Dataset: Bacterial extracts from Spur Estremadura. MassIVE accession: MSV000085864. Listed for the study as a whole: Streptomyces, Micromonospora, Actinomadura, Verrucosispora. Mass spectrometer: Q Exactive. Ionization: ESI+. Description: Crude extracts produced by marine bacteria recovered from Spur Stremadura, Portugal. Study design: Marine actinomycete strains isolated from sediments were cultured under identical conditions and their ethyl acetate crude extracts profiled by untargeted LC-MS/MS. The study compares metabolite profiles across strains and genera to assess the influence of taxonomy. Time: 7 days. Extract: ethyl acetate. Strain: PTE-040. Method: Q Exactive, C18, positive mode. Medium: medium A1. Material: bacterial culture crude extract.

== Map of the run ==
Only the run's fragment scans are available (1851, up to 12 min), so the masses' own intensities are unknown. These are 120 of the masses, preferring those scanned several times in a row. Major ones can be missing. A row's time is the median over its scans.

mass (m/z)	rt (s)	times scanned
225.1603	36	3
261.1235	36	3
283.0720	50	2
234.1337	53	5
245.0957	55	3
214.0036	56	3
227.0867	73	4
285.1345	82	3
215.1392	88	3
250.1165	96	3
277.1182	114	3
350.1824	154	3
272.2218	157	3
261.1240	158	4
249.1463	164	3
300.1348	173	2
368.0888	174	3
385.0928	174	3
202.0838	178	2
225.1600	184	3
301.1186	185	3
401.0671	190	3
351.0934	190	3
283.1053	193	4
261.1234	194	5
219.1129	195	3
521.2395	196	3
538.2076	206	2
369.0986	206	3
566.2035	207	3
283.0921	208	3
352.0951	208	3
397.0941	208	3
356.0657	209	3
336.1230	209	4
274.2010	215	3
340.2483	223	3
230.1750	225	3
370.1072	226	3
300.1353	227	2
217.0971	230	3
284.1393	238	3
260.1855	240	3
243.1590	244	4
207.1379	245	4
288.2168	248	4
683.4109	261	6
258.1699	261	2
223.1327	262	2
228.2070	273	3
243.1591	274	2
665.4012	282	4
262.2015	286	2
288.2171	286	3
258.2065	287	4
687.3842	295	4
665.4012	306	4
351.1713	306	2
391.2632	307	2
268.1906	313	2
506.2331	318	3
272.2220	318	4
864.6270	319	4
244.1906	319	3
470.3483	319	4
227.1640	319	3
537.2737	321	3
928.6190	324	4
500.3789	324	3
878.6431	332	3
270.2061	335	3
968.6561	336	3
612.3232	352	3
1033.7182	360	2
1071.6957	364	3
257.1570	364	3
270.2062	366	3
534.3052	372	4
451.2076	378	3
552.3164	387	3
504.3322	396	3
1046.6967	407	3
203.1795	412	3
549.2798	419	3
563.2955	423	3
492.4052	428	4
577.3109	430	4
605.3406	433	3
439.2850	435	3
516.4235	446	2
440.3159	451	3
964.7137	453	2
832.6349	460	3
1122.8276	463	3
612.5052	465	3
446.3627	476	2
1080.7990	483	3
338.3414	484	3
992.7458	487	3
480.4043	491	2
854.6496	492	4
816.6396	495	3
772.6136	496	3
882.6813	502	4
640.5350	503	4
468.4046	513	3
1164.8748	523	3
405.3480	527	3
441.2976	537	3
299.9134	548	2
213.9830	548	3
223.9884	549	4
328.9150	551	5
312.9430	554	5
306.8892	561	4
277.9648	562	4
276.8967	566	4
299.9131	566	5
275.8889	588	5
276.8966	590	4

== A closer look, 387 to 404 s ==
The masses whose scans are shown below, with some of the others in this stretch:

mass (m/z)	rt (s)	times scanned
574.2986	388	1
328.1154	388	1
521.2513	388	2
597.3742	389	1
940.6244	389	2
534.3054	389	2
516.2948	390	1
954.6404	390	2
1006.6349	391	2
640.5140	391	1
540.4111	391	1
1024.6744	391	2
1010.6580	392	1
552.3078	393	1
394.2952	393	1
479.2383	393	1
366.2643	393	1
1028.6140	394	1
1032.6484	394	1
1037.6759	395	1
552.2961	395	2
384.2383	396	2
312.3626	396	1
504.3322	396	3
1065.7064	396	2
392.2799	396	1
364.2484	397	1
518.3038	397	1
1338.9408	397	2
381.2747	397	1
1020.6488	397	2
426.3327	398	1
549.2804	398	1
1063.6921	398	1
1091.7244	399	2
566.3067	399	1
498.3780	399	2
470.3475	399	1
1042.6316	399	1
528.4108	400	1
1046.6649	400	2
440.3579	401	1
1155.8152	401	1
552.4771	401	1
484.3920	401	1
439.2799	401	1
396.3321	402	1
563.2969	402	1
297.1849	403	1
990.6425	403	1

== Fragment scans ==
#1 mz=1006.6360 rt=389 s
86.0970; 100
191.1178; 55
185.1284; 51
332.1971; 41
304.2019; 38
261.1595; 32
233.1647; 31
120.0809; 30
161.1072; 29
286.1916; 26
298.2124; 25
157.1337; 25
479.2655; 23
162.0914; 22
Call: Fragments with one fitting formula: 161.1072 C10H13N2+, 157.1337 C8H17N2O+, 120.0809 C8H10N+, 86.0970 C5H12N+.

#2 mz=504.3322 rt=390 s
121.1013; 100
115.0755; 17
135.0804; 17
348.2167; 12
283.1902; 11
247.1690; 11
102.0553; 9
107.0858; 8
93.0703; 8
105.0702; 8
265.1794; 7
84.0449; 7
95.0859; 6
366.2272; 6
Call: Ion formula C29H46NO6+; adduct and structure open. (p = 0.98).
Assigned peaks: 84.0449 = C4H6NO+ | 93.0703 = C7H9+ | 95.0859 = C7H11+ | 102.0553 = C4H8NO2+ | 105.0702 = C8H9+ | 107.0858 = C8H11+ | 115.0755 = C6H11O2+ | 121.1013 = C9H13+ | 135.0804 = C9H11O+ | 247.1690 = C16H23O2+ | 265.1794 = C16H25O3+ | 283.1902 = C16H27O4+ | 348.2167 = C20H30NO4+ | 366.2272 = C20H32NO5+

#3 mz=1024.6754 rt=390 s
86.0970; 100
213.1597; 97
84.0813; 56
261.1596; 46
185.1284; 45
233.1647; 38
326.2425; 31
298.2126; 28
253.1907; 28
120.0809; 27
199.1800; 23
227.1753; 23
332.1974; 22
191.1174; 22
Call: Fragments with one fitting formula: 120.0809 C8H10N+, 86.0970 C5H12N+, 84.0813 C5H10N+.

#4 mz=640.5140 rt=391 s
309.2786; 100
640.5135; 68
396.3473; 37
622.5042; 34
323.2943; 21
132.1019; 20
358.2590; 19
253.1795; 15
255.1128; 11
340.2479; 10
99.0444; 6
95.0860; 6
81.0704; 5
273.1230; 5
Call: Likely formula C37H69NO7 ([M+H]+, ion C37H70NO7+). (p = 0.85).
Assigned peaks: 81.0704 = C6H9+ | 95.0860 = C7H11+ | 99.0444 = C5H7O2+ | 132.1019 = C6H14NO2+ | 253.1795 = C15H25O3+ | 309.2786 = C20H37O2+ | 323.2943 = C21H39O2+ | 340.2479 = C19H34NO4+ | 358.2590 = C19H36NO5+ | 396.3473 = C24H46NO3+ | 622.5042 = C37H68NO6+ | 640.5135 = C37H70NO7+ (precursor)

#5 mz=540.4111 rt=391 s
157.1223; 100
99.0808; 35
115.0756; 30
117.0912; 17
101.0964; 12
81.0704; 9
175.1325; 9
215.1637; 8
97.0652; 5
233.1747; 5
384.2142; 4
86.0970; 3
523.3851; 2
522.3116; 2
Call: Likely formula C27H54O9 ([M+NH4]+, ion C27H58NO9+). (p = 0.96).
Chance of each structure for C27H54O9 [M+NH4]+: C=CCOCC(C)OCC(C)OCC(C)OCC(C)OCC(C)OCC(C)OCC(C)OCC(C)O (in silico) 0.20 | not listed 0.80
Assigned peaks: 81.0704 = C6H9+ | 97.0652 = C6H9O+ | 99.0808 = C6H11O+ | 101.0964 = C6H13O+ | 115.0756 = C6H11O2+ | 117.0912 = C6H13O2+ | 157.1223 = C9H17O2+ | 175.1325 = C9H19O3+ | 215.1637 = C12H23O3+ | 233.1747 = C12H25O4+

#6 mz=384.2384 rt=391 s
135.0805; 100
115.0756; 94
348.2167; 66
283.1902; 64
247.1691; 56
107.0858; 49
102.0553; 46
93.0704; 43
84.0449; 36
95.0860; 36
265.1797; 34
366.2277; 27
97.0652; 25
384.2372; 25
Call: Ion formula C20H34NO6+; adduct and structure open. (p = 1.00).
Assigned peaks: 84.0449 = C4H6NO+ | 93.0704 = C7H9+ | 95.0860 = C7H11+ | 97.0652 = C6H9O+ | 102.0553 = C4H8NO2+ | 107.0858 = C8H11+ | 115.0756 = C6H11O2+ | 135.0805 = C9H11O+ | 247.1691 = C16H23O2+ | 265.1797 = C16H25O3+ | 283.1902 = C16H27O4+ | 348.2167 = C20H30NO4+ | 366.2277 = C20H32NO5+ | 384.2372 = C20H34NO6+ (precursor)

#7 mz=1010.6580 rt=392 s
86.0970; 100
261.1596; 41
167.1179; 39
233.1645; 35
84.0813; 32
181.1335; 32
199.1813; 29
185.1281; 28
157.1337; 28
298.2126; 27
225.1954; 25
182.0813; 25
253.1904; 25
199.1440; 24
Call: Fragments with one fitting formula: 167.1179 C9H15N2O+, 157.1337 C8H17N2O+, 86.0970 C5H12N+, 84.0813 C5H10N+.

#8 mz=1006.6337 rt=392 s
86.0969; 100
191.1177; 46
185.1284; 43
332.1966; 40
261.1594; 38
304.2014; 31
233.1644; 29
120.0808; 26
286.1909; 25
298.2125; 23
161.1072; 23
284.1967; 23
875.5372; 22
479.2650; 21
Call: Fragments with one fitting formula: 161.1072 C10H13N2+, 120.0808 C8H10N+, 86.0969 C5H12N+.

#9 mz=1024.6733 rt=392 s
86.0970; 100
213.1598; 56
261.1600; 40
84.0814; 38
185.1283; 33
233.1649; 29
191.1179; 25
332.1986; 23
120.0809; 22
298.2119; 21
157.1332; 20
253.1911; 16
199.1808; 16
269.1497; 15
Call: Fragments with one fitting formula: 157.1332 C8H17N2O+, 120.0809 C8H10N+, 86.0970 C5H12N+.

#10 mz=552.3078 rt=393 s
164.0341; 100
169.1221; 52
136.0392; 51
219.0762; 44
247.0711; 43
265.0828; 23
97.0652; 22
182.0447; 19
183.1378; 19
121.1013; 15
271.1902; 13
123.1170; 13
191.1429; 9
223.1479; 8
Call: Fragments with one fitting formula: 169.1221 C10H17O2+, 123.1170 C9H15+, 121.1013 C9H13+, 97.0652 C6H9O+.

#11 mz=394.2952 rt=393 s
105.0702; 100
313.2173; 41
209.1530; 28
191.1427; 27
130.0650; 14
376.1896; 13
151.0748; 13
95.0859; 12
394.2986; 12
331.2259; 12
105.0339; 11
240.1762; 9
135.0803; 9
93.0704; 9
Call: Ion formula C23H40NO4+; adduct and structure open. (p = 0.93).
Assigned peaks: 93.0704 = C7H9+ | 95.0859 = C7H11+ | 105.0339 = C7H5O+ | 105.0702 = C8H9+ | 135.0803 = C9H11O+ | 151.0748 = C9H11O2+ | 191.1427 = C13H19O+ | 209.1530 = C13H21O2+ | 313.2173 = C21H29O2+ | 331.2259 = C21H31O3+ | 394.2986 = C23H40NO4+ (precursor)

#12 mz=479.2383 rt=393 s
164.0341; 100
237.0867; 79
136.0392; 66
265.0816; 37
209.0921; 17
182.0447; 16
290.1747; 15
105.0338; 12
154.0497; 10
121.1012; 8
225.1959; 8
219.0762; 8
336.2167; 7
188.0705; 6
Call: Likely formula C24H34N2O8 ([M+H]+, ion C24H35N2O8+). (p = 0.95).
Assigned peaks: 105.0338 = C7H5O+ | 121.1012 = C9H13+ | 136.0392 = C7H6NO2+ | 154.0497 = C7H8NO3+ | 164.0341 = C8H6NO3+ | 182.0447 = C8H8NO4+ | 188.0705 = C11H10NO2+ | 209.0921 = C10H13N2O3+ | 219.0762 = C11H11N2O3+ | 225.1959 = C13H25N2O+ | 237.0867 = C11H13N2O4+ | 265.0816 = C12H13N2O5+ | 290.1747 = C17H24NO3+ | 336.2167 = C19H30NO4+

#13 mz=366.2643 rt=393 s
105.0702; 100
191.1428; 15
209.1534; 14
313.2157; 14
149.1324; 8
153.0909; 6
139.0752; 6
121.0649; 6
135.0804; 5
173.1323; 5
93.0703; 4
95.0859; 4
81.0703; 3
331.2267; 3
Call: Level 4: C21H36NO4+.
Assigned peaks: 93.0703 = C7H9+ | 95.0859 = C7H11+ | 105.0702 = C8H9+ | 121.0649 = C8H9O+ | 135.0804 = C9H11O+ | 139.0752 = C8H11O2+ | 149.1324 = C11H17+ | 153.0909 = C9H13O2+ | 173.1323 = C13H17+ | 191.1428 = C13H19O+ | 209.1534 = C13H21O2+ | 313.2157 = C21H29O2+

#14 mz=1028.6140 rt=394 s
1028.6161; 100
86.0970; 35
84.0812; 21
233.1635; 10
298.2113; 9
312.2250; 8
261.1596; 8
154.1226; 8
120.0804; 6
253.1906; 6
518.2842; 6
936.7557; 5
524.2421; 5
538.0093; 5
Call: Fragments with one fitting formula: 154.1226 C9H16NO+, 120.0804 C8H10N+, 86.0970 C5H12N+, 84.0812 C5H10N+.

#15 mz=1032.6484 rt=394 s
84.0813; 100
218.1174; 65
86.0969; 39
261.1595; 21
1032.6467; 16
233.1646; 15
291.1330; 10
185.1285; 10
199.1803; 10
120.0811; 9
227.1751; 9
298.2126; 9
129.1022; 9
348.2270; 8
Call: Fragments with one fitting formula: 129.1022 C6H13N2O+, 120.0811 C8H10N+, 86.0969 C5H12N+, 84.0813 C5H10N+.

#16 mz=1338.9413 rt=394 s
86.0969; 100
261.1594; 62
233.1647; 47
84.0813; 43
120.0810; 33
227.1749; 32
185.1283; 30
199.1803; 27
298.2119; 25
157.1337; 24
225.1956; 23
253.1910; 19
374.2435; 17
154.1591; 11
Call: Fragments with one fitting formula: 157.1337 C8H17N2O+, 154.1591 C10H20N+, 120.0810 C8H10N+, 86.0969 C5H12N+, 84.0813 C5H10N+.

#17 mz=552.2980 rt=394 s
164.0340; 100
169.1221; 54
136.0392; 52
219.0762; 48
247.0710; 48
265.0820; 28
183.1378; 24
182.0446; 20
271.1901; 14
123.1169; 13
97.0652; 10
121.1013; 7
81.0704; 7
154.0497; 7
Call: Fragments with one fitting formula: 169.1221 C10H17O2+, 154.0497 C7H8NO3+, 123.1169 C9H15+, 121.1013 C9H13+, 97.0652 C6H9O+, 81.0704 C6H9+.

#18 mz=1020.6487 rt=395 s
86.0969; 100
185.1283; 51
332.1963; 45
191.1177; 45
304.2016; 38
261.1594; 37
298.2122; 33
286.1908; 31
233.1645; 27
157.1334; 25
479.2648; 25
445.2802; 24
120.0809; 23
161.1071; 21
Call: Fragments with one fitting formula: 161.1071 C10H13N2+, 157.1334 C8H17N2O+, 120.0809 C8H10N+, 86.0969 C5H12N+.

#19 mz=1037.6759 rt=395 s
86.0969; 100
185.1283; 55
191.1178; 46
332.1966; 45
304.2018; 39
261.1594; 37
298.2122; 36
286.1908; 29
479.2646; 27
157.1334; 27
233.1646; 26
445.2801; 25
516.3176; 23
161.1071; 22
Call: Fragments with one fitting formula: 161.1071 C10H13N2+, 157.1334 C8H17N2O+, 86.0969 C5H12N+.

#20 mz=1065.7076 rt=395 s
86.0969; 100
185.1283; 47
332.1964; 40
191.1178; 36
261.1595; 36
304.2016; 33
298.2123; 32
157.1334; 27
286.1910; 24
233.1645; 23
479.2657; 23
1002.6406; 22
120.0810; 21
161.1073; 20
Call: Fragments with one fitting formula: 161.1073 C10H13N2+, 157.1334 C8H17N2O+, 120.0810 C8H10N+, 86.0969 C5H12N+.

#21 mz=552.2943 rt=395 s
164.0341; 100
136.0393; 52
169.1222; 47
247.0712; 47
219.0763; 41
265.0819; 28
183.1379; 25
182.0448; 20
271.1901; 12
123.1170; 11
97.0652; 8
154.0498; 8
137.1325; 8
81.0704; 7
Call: Fragments with one fitting formula: 169.1222 C10H17O2+, 154.0498 C7H8NO3+, 137.1325 C10H17+, 123.1170 C9H15+, 97.0652 C6H9O+, 81.0704 C6H9+.

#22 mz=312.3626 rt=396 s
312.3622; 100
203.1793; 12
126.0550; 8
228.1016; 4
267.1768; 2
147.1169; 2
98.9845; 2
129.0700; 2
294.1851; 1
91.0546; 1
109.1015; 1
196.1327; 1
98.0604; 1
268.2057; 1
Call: Fragments with one fitting formula: 109.1015 C8H13+, 98.0604 C5H8NO+, 91.0546 C7H7+.

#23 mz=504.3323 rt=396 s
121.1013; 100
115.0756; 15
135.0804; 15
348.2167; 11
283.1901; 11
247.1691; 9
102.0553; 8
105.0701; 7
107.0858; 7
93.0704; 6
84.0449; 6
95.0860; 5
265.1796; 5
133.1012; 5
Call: Ion formula C29H46NO6+; adduct and structure open. (p = 0.98).
Assigned peaks: 84.0449 = C4H6NO+ | 93.0704 = C7H9+ | 95.0860 = C7H11+ | 102.0553 = C4H8NO2+ | 105.0701 = C8H9+ | 107.0858 = C8H11+ | 115.0756 = C6H11O2+ | 121.1013 = C9H13+ | 133.1012 = C10H13+ | 135.0804 = C9H11O+ | 247.1691 = C16H23O2+ | 265.1796 = C16H25O3+ | 283.1901 = C16H27O4+ | 348.2167 = C20H30NO4+

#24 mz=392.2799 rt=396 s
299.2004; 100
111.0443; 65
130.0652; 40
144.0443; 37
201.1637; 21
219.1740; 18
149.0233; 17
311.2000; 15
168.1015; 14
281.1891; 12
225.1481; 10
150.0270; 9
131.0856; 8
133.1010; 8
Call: Tentative composition C23H38NO4+. (p = 0.63).
Assigned peaks: 111.0443 = C6H7O2+ | 130.0652 = C9H8N+ | 131.0856 = C10H11+ | 133.1010 = C10H13+ | 144.0443 = C9H6NO+ | 149.0233 = C8H5O3+ | 168.1015 = C9H14NO2+ | 201.1637 = C15H21+ | 219.1740 = C15H23O+ | 225.1481 = C13H21O3+ | 281.1891 = C20H25O+ | 299.2004 = C20H27O2+ | 311.2000 = C21H27O2+

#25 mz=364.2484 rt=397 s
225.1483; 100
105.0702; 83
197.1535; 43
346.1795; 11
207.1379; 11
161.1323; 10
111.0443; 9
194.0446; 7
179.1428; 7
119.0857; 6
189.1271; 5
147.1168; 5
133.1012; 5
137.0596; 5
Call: Tentative composition C21H34NO4+. Another ion of the same compound would help confirm this. (p = 0.78).
Assigned peaks: 105.0702 = C8H9+ | 111.0443 = C6H7O2+ | 119.0857 = C9H11+ | 133.1012 = C10H13+ | 137.0596 = C8H9O2+ | 147.1168 = C11H15+ | 161.1323 = C12H17+ | 179.1428 = C12H19O+ | 189.1271 = C13H17O+ | 194.0446 = C9H8NO4+ | 197.1535 = C12H21O2+ | 207.1379 = C13H19O2+ | 225.1483 = C13H21O3+

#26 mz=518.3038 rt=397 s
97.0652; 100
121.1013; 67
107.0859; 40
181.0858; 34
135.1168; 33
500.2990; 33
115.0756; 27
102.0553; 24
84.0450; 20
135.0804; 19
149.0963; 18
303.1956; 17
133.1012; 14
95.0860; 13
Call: Fragments with one fitting formula: 149.0963 C10H13O+, 135.1168 C10H15+, 135.0804 C9H11O+, 133.1012 C10H13+, 121.1013 C9H13+, 115.0756 C6H11O2+, 107.0859 C8H11+, 102.0553 C4H8NO2+, 97.0652 C6H9O+, 95.0860 C7H11+, 84.0450 C4H6NO+.

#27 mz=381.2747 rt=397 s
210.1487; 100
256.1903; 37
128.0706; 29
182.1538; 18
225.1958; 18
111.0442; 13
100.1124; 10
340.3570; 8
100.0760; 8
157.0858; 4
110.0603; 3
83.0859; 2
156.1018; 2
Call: Likely formula C21H36N2O4 ([M+H]+, ion C21H37N2O4+). (p = 0.72).
Chance of each structure for C21H36N2O4 [M+H]+: CCOC(=O)C1CC(N2CCC(N(C)C(=O)COC3CCCCC3)CC2)C1 0.17 | CC(=CC(C)(C)CN1CCOCC1)C(=O)N1CC(C(=O)O)CC(C(C)C)C1 0.05 | not listed 0.78
Assigned peaks: 100.0760 = C5H10NO+ | 100.1124 = C6H14N+ | 111.0442 = C6H7O2+ | 128.0706 = C6H10NO2+ | 182.1538 = C11H20NO+ | 210.1487 = C12H20NO2+ | 225.1958 = C13H25N2O+ | 256.1903 = C14H26NO3+

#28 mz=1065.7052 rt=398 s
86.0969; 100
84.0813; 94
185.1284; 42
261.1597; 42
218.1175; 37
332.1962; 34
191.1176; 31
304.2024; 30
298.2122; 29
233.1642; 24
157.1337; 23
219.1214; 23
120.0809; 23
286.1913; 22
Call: Fragments with one fitting formula: 157.1337 C8H17N2O+, 120.0809 C8H10N+, 86.0969 C5H12N+, 84.0813 C5H10N+.

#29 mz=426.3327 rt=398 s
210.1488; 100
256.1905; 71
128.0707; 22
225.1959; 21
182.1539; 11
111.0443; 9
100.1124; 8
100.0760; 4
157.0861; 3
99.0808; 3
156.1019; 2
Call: Tentative composition C23H44N3O4+. (p = 0.82).
Assigned peaks: 100.1124 = C6H14N+ | 111.0443 = C6H7O2+ | 128.0707 = C6H10NO2+ | 182.1539 = C11H20NO+ | 210.1488 = C12H20NO2+ | 225.1959 = C13H25N2O+ | 256.1905 = C14H26NO3+

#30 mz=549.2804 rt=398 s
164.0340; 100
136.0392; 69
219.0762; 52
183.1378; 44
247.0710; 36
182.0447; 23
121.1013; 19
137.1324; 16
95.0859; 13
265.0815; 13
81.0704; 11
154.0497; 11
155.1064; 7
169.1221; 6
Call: Neutral formula C28H40N2O9 ([M+H]+); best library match Antimycin A, SMILES CCCCCCC1C(=O)OC(C)C(NC(=O)c2cccc(NC=O)c2O)C(=O)OC(C)C1OC(=O)CC(C)C. Regioisomers cannot be ruled out by MS2.
Assigned peaks: 81.0704 = C6H9+ | 95.0859 = C7H11+ | 136.0392 = C7H6NO2+ (*c1cccc(NC=O)c1O) | 137.1324 = C10H17+ | 154.0497 = C7H8NO3+ | 164.0340 = C8H6NO3+ (*C(=O)c1cccc(NC=O)c1O) | 182.0447 = C8H8NO4+ | 183.1378 = C11H19O2+ | 219.0762 = C11H11N2O3+ | 247.0710 = C12H11N2O4+ | 265.0815 = C12H13N2O5+

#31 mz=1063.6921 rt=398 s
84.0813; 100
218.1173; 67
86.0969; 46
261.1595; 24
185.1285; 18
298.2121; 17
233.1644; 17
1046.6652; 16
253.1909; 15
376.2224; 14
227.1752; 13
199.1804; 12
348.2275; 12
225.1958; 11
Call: Mass differences fit NH3 to 1046.6652. Fragments with one fitting formula: 86.0969 C5H12N+, 84.0813 C5H10N+.

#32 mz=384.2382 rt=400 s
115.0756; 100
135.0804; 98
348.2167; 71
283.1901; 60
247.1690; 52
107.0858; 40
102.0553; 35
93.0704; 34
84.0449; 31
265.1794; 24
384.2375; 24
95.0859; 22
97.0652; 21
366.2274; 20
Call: Ion formula C20H34NO6+; adduct and structure open. (p = 1.00).
Assigned peaks: 84.0449 = C4H6NO+ | 93.0704 = C7H9+ | 95.0859 = C7H11+ | 97.0652 = C6H9O+ | 102.0553 = C4H8NO2+ | 107.0858 = C8H11+ | 115.0756 = C6H11O2+ | 135.0804 = C9H11O+ | 247.1690 = C16H23O2+ | 265.1794 = C16H25O3+ | 283.1901 = C16H27O4+ | 348.2167 = C20H30NO4+ | 366.2274 = C20H32NO5+ | 384.2375 = C20H34NO6+ (precursor)

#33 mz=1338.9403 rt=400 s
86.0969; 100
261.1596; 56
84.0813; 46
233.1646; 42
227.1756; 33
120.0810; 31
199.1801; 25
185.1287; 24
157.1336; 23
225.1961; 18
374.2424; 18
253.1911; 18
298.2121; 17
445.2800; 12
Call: Fragments with one fitting formula: 157.1336 C8H17N2O+, 120.0810 C8H10N+, 86.0969 C5H12N+, 84.0813 C5H10N+.

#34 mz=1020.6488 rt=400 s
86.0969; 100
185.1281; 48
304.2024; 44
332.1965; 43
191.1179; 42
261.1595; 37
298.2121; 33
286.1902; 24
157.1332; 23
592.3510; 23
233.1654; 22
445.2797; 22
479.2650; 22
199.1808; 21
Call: Fragments with one fitting formula: 157.1332 C8H17N2O+, 86.0969 C5H12N+.

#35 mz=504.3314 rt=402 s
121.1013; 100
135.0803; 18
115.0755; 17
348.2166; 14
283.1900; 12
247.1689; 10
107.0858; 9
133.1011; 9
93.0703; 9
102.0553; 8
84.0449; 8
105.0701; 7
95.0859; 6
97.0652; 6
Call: Ion formula C29H46NO6+; adduct and structure open. (p = 0.98).
Assigned peaks: 84.0449 = C4H6NO+ | 93.0703 = C7H9+ | 95.0859 = C7H11+ | 97.0652 = C6H9O+ | 102.0553 = C4H8NO2+ | 105.0701 = C8H9+ | 107.0858 = C8H11+ | 115.0755 = C6H11O2+ | 121.1013 = C9H13+ | 133.1011 = C10H13+ | 135.0803 = C9H11O+ | 247.1689 = C16H23O2+ | 283.1900 = C16H27O4+ | 348.2166 = C20H30NO4+

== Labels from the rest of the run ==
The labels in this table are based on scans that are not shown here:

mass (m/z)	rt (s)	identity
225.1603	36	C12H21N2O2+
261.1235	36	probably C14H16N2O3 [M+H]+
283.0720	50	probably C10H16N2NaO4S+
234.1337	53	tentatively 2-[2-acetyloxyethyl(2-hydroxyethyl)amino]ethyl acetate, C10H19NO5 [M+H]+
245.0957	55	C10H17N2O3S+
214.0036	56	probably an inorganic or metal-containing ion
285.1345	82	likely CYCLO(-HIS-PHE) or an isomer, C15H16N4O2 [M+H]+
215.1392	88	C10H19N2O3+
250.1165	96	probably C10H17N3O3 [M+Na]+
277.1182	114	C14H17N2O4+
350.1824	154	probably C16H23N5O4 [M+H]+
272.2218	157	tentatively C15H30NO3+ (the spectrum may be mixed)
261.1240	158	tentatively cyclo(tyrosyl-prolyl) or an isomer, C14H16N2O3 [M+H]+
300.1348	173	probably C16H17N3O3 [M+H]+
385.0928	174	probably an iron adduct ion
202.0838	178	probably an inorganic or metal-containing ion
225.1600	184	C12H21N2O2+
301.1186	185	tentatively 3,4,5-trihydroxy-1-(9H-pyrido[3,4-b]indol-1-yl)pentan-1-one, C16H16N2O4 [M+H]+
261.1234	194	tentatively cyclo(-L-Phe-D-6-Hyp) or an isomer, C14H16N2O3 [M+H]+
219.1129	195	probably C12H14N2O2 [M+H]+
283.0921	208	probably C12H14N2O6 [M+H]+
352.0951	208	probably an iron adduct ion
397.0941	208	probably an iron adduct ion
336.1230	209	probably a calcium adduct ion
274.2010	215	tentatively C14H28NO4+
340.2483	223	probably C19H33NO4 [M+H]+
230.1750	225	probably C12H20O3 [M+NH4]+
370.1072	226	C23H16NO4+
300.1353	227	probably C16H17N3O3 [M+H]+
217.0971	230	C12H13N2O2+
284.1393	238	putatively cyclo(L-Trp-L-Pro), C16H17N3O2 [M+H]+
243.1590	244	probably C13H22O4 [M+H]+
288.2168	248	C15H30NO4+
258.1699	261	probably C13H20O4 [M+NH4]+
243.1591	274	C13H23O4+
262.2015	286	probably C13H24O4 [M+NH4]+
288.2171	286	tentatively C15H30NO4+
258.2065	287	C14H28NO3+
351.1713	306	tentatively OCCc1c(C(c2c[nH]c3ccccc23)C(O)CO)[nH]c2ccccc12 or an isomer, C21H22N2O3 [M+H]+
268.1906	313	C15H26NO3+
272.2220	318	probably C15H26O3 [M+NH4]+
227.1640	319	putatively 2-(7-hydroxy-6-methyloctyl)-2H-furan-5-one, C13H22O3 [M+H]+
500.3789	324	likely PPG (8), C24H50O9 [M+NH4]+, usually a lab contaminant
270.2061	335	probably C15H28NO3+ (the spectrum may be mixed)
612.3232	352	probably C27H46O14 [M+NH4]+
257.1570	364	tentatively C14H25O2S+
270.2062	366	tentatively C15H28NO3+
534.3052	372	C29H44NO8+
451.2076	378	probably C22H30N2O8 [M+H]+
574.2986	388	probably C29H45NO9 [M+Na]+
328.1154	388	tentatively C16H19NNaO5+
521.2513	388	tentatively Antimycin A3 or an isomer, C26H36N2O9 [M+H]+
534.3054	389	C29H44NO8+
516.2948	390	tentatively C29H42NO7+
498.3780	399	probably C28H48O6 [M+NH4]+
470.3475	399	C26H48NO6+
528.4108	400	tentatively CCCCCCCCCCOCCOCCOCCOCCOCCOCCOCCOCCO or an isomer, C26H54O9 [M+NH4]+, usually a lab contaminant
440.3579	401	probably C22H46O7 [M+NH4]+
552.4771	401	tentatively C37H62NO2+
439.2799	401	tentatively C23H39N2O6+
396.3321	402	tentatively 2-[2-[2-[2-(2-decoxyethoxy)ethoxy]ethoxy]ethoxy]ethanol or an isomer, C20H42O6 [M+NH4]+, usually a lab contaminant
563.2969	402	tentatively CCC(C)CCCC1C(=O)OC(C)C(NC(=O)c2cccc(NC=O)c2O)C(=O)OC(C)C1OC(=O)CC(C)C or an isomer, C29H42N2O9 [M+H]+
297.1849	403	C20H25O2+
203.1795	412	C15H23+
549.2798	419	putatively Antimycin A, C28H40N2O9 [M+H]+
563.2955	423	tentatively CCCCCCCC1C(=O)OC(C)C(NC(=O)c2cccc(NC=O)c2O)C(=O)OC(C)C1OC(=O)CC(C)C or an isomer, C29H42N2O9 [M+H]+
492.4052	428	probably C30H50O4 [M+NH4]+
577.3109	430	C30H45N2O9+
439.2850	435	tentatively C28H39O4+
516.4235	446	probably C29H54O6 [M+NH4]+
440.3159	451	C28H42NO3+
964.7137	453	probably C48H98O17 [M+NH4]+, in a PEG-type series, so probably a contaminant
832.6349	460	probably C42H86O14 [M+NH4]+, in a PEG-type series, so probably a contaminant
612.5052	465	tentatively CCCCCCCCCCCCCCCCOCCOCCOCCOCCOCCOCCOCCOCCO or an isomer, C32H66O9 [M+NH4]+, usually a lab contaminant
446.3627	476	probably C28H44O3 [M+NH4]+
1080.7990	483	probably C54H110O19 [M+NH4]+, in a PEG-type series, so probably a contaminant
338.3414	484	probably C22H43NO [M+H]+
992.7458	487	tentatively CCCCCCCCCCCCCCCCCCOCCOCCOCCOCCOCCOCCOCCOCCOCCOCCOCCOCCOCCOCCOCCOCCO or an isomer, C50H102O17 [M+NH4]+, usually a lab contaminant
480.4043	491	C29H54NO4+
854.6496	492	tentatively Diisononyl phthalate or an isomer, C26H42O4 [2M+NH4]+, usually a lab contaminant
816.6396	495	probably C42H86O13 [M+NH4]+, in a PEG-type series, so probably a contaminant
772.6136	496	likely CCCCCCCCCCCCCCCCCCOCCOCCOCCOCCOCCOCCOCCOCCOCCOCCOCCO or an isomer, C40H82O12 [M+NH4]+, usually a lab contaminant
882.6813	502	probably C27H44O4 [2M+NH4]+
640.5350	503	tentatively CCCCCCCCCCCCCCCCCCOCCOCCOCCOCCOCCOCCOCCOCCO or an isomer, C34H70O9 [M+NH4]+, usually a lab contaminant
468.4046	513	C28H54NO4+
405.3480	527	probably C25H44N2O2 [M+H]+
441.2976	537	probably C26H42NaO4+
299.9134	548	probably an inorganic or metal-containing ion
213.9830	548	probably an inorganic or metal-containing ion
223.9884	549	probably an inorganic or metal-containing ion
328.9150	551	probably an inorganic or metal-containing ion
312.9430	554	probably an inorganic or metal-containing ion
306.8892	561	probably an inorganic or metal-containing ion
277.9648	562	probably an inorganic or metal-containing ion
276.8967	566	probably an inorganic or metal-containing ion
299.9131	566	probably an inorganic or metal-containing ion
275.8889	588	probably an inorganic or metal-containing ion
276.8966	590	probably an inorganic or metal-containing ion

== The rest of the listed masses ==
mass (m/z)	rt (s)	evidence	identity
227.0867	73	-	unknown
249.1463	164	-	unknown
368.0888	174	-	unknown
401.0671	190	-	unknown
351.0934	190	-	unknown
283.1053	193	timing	probably [M+Na]+ of the molecule that gives 261.1234 (tentatively cyclo(-L-Phe-D-6-Hyp) or an isomer)
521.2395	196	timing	probably [2M+H]+ of the molecule that gives 261.1234 (tentatively cyclo(-L-Phe-D-6-Hyp) or an isomer)
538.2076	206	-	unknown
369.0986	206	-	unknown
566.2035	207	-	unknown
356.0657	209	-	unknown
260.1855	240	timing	probably [M+NH4]+ of the molecule that gives 243.1590 (C13H22O4)
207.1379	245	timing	probably [M+H-2H2O]+ of the molecule that gives 243.1590 (C13H22O4)
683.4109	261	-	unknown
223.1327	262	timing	probably [M+H-H2O]+ of the molecule that gives 258.1699 (C13H20O4)
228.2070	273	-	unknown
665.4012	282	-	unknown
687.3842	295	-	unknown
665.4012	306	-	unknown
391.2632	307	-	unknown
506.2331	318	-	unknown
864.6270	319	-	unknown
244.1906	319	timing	probably [M+NH4]+ of the molecule that gives 227.1640 (putatively 2-(7-hydroxy-6-methyloctyl)-2H-furan-5-one)
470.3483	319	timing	probably [2M+NH4]+ of the molecule that gives 227.1640 (putatively 2-(7-hydroxy-6-methyloctyl)-2H-furan-5-one)
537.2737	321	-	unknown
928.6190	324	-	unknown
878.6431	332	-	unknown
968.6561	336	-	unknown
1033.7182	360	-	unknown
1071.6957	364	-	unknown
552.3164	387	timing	probably [M+H]+ of the molecule that gives 574.2986 (C29H45NO9)
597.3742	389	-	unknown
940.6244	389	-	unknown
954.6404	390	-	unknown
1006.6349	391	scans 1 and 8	unknown
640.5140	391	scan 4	probably C37H69NO7 [M+H]+
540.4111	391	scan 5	probably C27H54O9 [M+NH4]+
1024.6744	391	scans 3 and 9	unknown
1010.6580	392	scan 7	unknown
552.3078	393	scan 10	unknown
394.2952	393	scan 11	C23H40NO4+
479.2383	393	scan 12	probably C24H34N2O8 [M+H]+
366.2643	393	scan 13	C21H36NO4+
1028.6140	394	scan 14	unknown
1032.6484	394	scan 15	unknown
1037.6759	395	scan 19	unknown
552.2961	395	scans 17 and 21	unknown
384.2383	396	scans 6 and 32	C20H34NO6+
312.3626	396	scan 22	unknown
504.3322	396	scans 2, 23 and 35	C29H46NO6+
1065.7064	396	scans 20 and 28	unknown
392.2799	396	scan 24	tentatively C23H38NO4+
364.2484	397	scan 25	tentatively C21H34NO4+
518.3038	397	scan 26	unknown
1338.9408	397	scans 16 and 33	unknown
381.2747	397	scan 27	probably C21H36N2O4 [M+H]+
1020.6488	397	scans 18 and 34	unknown
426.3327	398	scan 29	tentatively C23H44N3O4+
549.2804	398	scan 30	putatively Antimycin A, C28H40N2O9 [M+H]+
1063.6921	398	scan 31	unknown
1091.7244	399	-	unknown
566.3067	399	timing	probably [M+NH4]+ of the molecule that gives 549.2804 (putatively Antimycin A)
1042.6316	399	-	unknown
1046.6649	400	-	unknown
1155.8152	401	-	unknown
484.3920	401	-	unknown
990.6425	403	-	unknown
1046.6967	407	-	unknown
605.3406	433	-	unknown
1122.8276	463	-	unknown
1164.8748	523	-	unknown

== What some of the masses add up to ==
- At 194 s, 3 masses probably come from one molecule, tentatively cyclo(-L-Phe-D-6-Hyp) or an isomer (C14H16N2O3): 261.1234 [M+H]+, 283.1053 [M+Na]+ and 521.2395 [2M+H]+.
- At 244 s, 3 masses probably come from one molecule, C13H22O4: 243.1590 [M+H]+, 260.1855 [M+NH4]+ and 207.1379 [M+H-2H2O]+.
- At 261 s, 2 masses probably come from one molecule, C13H20O4: 258.1699 [M+NH4]+ and 223.1327 [M+H-H2O]+.
- At 319 s, 3 masses probably come from one molecule, putatively 2-(7-hydroxy-6-methyloctyl)-2H-furan-5-one (C13H22O3): 227.1640 [M+H]+, 244.1906 [M+NH4]+ and 470.3483 [2M+NH4]+.
- At 388 s, 2 masses probably come from one molecule, C29H45NO9: 574.2986 [M+Na]+ and 552.3164 [M+H]+.
- At 398 s, 2 masses probably come from one molecule, putatively Antimycin A (C28H40N2O9): 549.2804 [M+H]+ and 566.3067 [M+NH4]+.